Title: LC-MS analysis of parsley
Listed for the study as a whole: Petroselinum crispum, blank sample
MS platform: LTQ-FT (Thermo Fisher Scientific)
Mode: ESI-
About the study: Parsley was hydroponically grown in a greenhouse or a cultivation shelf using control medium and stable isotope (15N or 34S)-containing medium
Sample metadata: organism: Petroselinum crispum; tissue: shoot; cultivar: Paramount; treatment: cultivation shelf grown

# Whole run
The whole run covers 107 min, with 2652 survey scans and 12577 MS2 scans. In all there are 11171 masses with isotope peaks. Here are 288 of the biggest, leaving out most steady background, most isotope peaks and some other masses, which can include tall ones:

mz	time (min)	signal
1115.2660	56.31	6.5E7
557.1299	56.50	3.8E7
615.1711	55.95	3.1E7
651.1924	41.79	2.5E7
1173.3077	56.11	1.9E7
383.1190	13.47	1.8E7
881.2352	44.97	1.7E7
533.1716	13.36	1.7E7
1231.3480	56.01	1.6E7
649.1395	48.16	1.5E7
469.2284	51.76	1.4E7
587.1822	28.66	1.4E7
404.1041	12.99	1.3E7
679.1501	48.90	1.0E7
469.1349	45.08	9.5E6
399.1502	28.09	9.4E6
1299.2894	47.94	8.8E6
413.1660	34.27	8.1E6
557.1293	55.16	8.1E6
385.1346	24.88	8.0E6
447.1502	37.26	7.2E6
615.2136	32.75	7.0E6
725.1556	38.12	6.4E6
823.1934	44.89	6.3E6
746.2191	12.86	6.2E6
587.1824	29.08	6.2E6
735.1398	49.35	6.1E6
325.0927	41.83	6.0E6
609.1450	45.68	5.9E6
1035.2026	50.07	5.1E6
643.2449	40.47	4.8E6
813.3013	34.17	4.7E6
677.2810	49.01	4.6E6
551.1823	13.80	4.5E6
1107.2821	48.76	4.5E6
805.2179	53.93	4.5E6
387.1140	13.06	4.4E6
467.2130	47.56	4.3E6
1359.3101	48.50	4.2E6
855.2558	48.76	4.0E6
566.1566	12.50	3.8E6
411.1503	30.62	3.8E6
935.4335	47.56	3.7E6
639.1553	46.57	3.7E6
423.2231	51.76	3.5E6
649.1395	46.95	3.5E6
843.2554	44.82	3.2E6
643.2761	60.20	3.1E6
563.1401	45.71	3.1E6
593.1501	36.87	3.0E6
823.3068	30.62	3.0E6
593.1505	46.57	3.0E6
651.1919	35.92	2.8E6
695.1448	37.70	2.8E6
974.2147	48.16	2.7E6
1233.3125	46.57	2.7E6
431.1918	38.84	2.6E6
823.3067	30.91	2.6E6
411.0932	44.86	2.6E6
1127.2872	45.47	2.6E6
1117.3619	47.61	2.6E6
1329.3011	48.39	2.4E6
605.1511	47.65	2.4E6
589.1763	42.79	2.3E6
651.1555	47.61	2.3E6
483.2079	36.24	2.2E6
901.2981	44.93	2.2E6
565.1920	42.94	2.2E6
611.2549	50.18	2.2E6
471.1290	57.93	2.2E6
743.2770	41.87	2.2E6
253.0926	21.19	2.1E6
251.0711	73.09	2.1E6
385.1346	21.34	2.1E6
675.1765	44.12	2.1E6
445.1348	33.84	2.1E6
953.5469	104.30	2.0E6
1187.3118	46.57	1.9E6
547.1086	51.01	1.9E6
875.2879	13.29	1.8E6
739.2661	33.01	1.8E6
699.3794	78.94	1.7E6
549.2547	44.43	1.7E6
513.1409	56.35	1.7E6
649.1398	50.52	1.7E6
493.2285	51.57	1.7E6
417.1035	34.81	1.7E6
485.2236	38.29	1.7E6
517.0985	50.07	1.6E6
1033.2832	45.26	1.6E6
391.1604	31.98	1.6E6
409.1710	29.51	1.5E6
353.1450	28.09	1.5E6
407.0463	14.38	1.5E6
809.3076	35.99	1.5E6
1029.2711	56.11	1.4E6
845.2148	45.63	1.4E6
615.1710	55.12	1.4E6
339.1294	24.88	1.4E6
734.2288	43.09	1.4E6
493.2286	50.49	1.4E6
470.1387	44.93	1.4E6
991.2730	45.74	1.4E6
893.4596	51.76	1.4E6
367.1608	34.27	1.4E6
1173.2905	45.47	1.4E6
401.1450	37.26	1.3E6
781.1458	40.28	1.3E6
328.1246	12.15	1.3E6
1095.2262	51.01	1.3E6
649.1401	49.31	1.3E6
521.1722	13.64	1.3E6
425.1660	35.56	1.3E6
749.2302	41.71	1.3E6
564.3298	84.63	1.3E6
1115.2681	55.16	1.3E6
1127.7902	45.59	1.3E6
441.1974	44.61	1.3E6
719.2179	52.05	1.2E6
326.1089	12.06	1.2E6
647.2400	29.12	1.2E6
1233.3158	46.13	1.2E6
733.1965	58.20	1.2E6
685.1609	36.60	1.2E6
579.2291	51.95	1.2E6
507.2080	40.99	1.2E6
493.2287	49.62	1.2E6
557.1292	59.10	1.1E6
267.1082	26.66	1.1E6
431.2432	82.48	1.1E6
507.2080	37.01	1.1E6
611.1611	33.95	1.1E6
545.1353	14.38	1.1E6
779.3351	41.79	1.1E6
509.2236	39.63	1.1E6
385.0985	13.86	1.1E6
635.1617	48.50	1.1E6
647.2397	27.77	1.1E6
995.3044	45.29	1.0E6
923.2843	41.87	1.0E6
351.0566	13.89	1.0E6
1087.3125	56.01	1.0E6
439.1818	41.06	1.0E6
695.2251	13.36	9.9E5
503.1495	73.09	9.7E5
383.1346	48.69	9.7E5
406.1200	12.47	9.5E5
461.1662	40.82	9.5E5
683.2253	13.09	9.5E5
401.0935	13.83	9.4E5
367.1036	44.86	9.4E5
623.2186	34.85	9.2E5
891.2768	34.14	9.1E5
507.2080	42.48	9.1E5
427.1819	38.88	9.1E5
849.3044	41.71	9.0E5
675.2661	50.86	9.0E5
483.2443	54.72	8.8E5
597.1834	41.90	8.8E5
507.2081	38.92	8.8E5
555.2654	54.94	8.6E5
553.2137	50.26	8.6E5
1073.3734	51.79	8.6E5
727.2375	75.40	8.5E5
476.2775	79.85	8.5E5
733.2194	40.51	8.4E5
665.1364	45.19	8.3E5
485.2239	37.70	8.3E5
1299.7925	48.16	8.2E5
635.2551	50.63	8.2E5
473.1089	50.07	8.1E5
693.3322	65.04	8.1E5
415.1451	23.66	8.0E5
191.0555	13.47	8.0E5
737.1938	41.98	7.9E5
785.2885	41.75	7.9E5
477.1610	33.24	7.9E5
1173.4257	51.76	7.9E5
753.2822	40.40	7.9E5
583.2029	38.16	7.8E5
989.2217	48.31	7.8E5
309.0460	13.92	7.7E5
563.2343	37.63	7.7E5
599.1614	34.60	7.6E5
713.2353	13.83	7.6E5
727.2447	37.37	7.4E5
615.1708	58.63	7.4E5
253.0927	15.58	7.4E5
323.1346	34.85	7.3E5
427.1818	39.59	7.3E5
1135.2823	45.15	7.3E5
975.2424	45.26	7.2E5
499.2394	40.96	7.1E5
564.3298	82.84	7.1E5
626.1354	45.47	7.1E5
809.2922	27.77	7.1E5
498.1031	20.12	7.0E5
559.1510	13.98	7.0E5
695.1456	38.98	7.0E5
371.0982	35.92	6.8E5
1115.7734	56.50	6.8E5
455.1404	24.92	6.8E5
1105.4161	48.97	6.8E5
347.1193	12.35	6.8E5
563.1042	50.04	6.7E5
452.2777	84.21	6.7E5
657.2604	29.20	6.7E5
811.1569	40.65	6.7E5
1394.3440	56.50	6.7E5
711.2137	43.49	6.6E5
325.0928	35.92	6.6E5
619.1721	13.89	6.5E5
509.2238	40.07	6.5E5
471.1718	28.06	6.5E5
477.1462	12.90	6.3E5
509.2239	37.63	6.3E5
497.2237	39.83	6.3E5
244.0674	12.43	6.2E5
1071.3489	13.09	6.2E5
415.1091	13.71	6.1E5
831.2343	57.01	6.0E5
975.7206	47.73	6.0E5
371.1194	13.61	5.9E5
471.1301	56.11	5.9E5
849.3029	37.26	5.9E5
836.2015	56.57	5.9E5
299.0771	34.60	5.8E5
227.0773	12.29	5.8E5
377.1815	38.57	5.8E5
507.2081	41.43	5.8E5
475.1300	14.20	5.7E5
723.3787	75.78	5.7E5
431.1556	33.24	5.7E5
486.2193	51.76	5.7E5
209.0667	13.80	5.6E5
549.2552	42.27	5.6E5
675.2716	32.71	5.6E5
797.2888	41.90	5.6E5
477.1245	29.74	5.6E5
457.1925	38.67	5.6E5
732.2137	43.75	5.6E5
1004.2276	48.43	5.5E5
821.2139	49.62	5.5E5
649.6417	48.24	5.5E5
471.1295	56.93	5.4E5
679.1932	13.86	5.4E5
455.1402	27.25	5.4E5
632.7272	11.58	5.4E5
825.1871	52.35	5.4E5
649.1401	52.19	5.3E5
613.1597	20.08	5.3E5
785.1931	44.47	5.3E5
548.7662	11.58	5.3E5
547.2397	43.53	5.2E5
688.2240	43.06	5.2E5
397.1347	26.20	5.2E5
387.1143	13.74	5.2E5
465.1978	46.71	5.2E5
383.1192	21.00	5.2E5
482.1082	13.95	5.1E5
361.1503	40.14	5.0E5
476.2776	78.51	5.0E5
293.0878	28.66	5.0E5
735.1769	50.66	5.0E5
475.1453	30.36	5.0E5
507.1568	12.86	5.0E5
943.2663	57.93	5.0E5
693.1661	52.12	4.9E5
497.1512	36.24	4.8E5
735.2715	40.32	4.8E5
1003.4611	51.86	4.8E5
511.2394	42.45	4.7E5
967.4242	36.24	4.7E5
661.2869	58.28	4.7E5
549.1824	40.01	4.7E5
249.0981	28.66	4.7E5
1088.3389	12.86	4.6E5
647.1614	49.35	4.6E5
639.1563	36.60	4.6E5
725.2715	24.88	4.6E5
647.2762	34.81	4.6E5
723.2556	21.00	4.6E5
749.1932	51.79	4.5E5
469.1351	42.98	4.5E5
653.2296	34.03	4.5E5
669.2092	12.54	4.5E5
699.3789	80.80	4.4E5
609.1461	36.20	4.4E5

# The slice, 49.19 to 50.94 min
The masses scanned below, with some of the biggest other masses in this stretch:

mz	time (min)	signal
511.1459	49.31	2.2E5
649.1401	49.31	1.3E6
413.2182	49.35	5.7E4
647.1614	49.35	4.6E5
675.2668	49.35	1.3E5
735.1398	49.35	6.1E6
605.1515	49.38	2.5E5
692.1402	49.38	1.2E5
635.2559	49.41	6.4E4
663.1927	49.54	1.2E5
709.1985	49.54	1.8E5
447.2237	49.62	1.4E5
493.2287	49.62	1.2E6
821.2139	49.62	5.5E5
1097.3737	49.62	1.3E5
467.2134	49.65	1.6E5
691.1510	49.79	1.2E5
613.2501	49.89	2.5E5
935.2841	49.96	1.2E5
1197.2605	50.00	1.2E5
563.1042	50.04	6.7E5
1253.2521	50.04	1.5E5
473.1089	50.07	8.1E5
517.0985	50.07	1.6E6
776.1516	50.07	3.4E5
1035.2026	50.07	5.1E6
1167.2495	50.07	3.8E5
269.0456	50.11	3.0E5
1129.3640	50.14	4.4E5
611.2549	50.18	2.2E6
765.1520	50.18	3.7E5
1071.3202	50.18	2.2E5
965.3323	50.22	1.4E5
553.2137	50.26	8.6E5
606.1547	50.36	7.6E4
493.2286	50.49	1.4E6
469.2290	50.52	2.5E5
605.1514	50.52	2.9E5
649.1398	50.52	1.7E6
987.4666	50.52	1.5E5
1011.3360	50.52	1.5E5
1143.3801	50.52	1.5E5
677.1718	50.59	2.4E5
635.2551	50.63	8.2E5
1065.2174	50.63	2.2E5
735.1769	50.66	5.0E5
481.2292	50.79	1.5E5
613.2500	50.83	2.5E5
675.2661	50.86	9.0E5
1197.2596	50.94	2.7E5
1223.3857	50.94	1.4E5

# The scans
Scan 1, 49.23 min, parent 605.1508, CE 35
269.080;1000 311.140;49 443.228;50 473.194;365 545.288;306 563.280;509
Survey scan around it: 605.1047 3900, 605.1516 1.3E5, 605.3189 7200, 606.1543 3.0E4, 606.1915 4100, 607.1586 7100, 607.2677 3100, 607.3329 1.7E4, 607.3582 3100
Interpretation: The ion is C28H29O15-. A better scan would help confirm this. Much of the strong signal is not assigned to this ion.

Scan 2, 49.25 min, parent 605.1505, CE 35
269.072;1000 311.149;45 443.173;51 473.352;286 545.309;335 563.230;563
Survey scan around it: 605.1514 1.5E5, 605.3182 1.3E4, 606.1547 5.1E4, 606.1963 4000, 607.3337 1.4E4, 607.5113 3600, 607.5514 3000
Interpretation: Ion formula probably C28H29O15-. A better scan would help confirm this. Much of the strong signal is not assigned to this ion.

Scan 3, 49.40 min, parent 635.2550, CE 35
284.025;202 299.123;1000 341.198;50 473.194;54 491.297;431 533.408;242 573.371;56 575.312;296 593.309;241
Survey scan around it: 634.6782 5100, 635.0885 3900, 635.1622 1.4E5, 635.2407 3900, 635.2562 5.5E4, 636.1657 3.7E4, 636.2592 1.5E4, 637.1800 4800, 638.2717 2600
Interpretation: Candidate ion formulas, none certain: C36H38F3N2O3S- 0.33. The spectrum may be mixed.

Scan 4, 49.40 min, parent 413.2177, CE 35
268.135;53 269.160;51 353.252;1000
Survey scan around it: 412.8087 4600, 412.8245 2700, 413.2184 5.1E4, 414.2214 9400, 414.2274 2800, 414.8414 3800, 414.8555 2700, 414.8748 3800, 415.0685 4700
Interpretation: Ion formula probably C21H33O8-. Much of the strong signal is not assigned to this ion.

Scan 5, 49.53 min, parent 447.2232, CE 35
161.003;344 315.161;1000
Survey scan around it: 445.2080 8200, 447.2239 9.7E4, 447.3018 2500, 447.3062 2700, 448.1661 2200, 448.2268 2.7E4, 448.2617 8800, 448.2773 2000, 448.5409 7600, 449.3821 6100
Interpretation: Ion formula probably C21H35O10-.
Peak formulas, by exact mass: 315.161 C19H23O4-

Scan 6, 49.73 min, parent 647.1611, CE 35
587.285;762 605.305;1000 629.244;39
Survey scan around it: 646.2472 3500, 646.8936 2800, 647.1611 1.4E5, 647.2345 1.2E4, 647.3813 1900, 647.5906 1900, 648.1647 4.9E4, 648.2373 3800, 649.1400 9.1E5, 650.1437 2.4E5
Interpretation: The ion is C30H31O16-. A better scan would help confirm this. Much of the strong signal is not assigned to this ion.

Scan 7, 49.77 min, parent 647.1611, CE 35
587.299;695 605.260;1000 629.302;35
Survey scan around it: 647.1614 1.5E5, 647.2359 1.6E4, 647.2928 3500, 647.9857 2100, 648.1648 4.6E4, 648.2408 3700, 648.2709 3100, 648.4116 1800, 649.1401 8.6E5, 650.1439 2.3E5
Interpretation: The ion is C30H31O16-. A better scan would help confirm this. Much of the strong signal is not assigned to this ion.

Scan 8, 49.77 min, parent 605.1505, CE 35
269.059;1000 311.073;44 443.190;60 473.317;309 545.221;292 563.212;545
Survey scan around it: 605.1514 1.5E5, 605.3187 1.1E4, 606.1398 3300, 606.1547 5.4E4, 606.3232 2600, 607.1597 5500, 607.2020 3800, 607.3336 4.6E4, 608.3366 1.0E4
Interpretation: Ion formula probably C28H29O15-. A better scan would help confirm this. Much of the strong signal is not assigned to this ion.

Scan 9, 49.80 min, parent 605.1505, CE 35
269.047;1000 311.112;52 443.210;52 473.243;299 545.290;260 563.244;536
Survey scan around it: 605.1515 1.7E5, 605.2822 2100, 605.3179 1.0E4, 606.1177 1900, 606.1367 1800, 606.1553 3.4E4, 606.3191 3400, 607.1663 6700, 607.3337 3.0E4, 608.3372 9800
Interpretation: Ion formula probably C28H29O15-. A better scan would help confirm this. Much of the strong signal is not assigned to this ion.

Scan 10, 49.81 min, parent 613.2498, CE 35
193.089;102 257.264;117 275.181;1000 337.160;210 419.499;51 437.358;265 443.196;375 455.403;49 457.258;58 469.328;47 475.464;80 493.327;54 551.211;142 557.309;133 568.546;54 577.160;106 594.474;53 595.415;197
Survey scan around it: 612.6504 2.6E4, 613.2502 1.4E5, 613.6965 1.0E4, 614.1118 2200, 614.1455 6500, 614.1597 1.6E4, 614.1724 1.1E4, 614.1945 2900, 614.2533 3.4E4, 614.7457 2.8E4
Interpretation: Ion formula probably C29H41O14-.

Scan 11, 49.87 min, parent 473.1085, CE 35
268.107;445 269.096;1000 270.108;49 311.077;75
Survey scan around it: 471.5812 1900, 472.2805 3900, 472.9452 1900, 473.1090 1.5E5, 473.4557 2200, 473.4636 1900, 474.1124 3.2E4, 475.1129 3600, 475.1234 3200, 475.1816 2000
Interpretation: Unassigned.

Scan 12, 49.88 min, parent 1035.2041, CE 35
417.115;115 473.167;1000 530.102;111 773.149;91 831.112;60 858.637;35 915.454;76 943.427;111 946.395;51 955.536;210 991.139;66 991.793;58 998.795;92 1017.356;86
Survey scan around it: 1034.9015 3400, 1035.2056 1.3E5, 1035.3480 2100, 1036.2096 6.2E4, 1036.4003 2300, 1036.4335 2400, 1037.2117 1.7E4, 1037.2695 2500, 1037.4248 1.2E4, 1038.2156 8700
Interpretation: Ion formula probably C48H43O26-.
Peak formulas, by exact mass: 417.115 C28H17O4-; 473.167 C21H29O12-; 773.149 C42H29O15-; 831.112 C32H31O26-; 991.139 C45H35O26- loss of C3H8

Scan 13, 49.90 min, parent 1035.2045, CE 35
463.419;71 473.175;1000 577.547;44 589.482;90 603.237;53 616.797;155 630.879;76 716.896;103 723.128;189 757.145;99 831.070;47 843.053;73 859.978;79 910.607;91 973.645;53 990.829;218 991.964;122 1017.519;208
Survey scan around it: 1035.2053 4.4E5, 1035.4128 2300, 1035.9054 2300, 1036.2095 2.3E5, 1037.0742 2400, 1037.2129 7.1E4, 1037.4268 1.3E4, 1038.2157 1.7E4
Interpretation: Ion formula probably C48H43O26-.
Peak formulas, by exact mass: 473.175 C32H25O4-; 603.237 C38H35O7-; 723.128 C27H31O23-; 831.070 C38H23O22-; 843.053 C35H23O25-

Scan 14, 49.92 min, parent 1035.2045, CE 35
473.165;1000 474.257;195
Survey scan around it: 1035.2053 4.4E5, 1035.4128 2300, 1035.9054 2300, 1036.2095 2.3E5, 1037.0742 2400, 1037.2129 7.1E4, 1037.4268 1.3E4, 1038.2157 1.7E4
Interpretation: Ion formula probably C48H43O26-.
Peak formulas, by exact mass: 473.165 C21H29O12-; 474.257 C34H34O2-•

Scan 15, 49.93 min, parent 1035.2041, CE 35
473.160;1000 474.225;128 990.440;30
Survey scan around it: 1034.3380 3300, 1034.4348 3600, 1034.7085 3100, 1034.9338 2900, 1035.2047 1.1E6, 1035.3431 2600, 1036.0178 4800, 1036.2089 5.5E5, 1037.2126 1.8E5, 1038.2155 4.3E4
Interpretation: Ion formula probably C48H43O26-.
Peak formulas, by exact mass: 473.160 C28H25O7-

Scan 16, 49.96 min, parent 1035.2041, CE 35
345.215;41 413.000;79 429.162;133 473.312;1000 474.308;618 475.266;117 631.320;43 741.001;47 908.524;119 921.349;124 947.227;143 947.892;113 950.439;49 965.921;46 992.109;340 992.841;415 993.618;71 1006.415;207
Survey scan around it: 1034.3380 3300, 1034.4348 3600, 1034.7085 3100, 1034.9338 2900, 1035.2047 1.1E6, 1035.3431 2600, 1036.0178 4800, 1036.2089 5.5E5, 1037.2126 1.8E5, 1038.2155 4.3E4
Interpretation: Ion formula probably C48H43O26-. Much of the strong signal is not assigned to this ion.

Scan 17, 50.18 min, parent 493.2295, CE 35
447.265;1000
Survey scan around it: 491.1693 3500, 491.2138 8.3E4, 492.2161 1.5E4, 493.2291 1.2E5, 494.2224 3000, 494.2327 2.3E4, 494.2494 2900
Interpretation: Ion formula probably C22H37O12-. A better scan would help confirm this. Much of the strong signal is not assigned to this ion.

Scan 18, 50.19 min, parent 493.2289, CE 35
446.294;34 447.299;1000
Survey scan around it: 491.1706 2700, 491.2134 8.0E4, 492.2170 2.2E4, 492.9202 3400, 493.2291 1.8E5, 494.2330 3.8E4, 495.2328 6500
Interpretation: Ion formula probably C22H37O12-. A better scan would help confirm this. Much of the strong signal is not assigned to this ion.

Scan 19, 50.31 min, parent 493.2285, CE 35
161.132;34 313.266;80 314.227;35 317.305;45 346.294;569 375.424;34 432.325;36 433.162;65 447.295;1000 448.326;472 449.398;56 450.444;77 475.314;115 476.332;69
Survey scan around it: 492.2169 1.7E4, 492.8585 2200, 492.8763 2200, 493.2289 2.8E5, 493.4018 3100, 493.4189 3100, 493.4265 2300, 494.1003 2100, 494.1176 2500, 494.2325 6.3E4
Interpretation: Ion formula probably C22H37O12-. A better scan would help confirm this. Much of the strong signal is not assigned to this ion.

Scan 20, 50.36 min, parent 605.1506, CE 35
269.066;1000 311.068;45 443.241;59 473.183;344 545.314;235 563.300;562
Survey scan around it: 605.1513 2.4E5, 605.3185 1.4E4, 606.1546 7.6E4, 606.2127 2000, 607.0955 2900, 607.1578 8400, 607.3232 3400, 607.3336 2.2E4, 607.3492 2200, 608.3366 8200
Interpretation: The ion is C28H29O15-.
Structure candidates for C28H32O16 [M-H-H2O]-, most likely first: isorhamnetin-3-O-rutinoside, COc1cc(-c2oc3cc(O)cc(O)c3c(=O)c2OC2OC(COC3OC(C)C(O)C(O)C3O)C(O)C(O)C2O)ccc1O (0.15); something else (0.85)
Peak formulas, by exact mass: 269.066 C12H13O7-; 473.183 C25H29O9-

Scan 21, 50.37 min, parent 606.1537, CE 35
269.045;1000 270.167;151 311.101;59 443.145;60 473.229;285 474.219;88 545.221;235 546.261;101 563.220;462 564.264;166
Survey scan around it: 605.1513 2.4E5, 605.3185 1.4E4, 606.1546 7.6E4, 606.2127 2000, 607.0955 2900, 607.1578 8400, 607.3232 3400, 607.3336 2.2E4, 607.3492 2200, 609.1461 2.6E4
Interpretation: Ion formula probably C28H29O15-. The selected precursor is its M+1 isotope peak.

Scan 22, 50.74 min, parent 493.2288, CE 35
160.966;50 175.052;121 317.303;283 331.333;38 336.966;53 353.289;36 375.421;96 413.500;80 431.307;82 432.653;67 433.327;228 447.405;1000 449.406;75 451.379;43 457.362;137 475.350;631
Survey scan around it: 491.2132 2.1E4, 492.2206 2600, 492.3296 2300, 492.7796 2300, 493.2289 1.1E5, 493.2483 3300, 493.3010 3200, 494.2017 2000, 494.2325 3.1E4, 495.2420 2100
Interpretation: Ion formula probably C22H37O12-. This ion alone may not settle the call. Much of the strong signal is not assigned to this ion.

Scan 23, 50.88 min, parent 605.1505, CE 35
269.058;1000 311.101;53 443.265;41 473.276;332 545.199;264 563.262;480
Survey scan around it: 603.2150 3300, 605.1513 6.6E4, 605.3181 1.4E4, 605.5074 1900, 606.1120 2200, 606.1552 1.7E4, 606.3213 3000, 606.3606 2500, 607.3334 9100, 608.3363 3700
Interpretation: The ion is C28H29O15-. A better scan would help confirm this. Much of the strong signal is not assigned to this ion.

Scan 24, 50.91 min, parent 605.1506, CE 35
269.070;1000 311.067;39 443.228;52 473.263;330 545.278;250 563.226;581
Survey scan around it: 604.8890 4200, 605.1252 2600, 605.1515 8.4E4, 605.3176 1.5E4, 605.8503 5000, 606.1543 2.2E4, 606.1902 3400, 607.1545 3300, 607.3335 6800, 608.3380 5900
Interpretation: Ion formula probably C28H29O15-. Much of the strong signal is not assigned to this ion.

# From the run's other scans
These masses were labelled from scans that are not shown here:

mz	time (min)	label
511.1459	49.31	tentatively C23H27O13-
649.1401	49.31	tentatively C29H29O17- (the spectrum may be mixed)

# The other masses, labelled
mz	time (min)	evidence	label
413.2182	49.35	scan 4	tentatively C21H33O8- (the spectrum may be mixed)
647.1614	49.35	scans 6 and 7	probably C30H31O16- (the spectrum may be mixed)
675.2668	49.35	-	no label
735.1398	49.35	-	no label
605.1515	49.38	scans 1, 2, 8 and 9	probably C28H29O15- (the spectrum may be mixed)
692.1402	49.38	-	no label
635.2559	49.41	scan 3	no label
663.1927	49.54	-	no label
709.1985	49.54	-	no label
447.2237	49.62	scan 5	tentatively C21H35O10-
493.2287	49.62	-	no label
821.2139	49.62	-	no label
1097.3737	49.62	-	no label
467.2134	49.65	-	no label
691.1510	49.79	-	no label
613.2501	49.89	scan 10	tentatively C29H41O14-
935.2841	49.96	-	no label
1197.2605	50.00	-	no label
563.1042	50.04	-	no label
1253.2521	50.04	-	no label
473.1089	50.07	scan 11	no label
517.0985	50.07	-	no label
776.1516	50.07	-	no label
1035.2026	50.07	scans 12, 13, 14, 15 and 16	tentatively C48H43O26-
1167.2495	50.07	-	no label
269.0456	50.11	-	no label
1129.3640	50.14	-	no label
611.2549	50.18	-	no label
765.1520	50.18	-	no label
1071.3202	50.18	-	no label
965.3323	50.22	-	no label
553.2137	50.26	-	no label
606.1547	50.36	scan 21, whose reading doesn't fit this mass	no label
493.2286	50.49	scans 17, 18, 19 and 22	tentatively C22H37O12- (the spectrum may be mixed)
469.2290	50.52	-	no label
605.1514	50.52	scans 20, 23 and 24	C28H29O15-
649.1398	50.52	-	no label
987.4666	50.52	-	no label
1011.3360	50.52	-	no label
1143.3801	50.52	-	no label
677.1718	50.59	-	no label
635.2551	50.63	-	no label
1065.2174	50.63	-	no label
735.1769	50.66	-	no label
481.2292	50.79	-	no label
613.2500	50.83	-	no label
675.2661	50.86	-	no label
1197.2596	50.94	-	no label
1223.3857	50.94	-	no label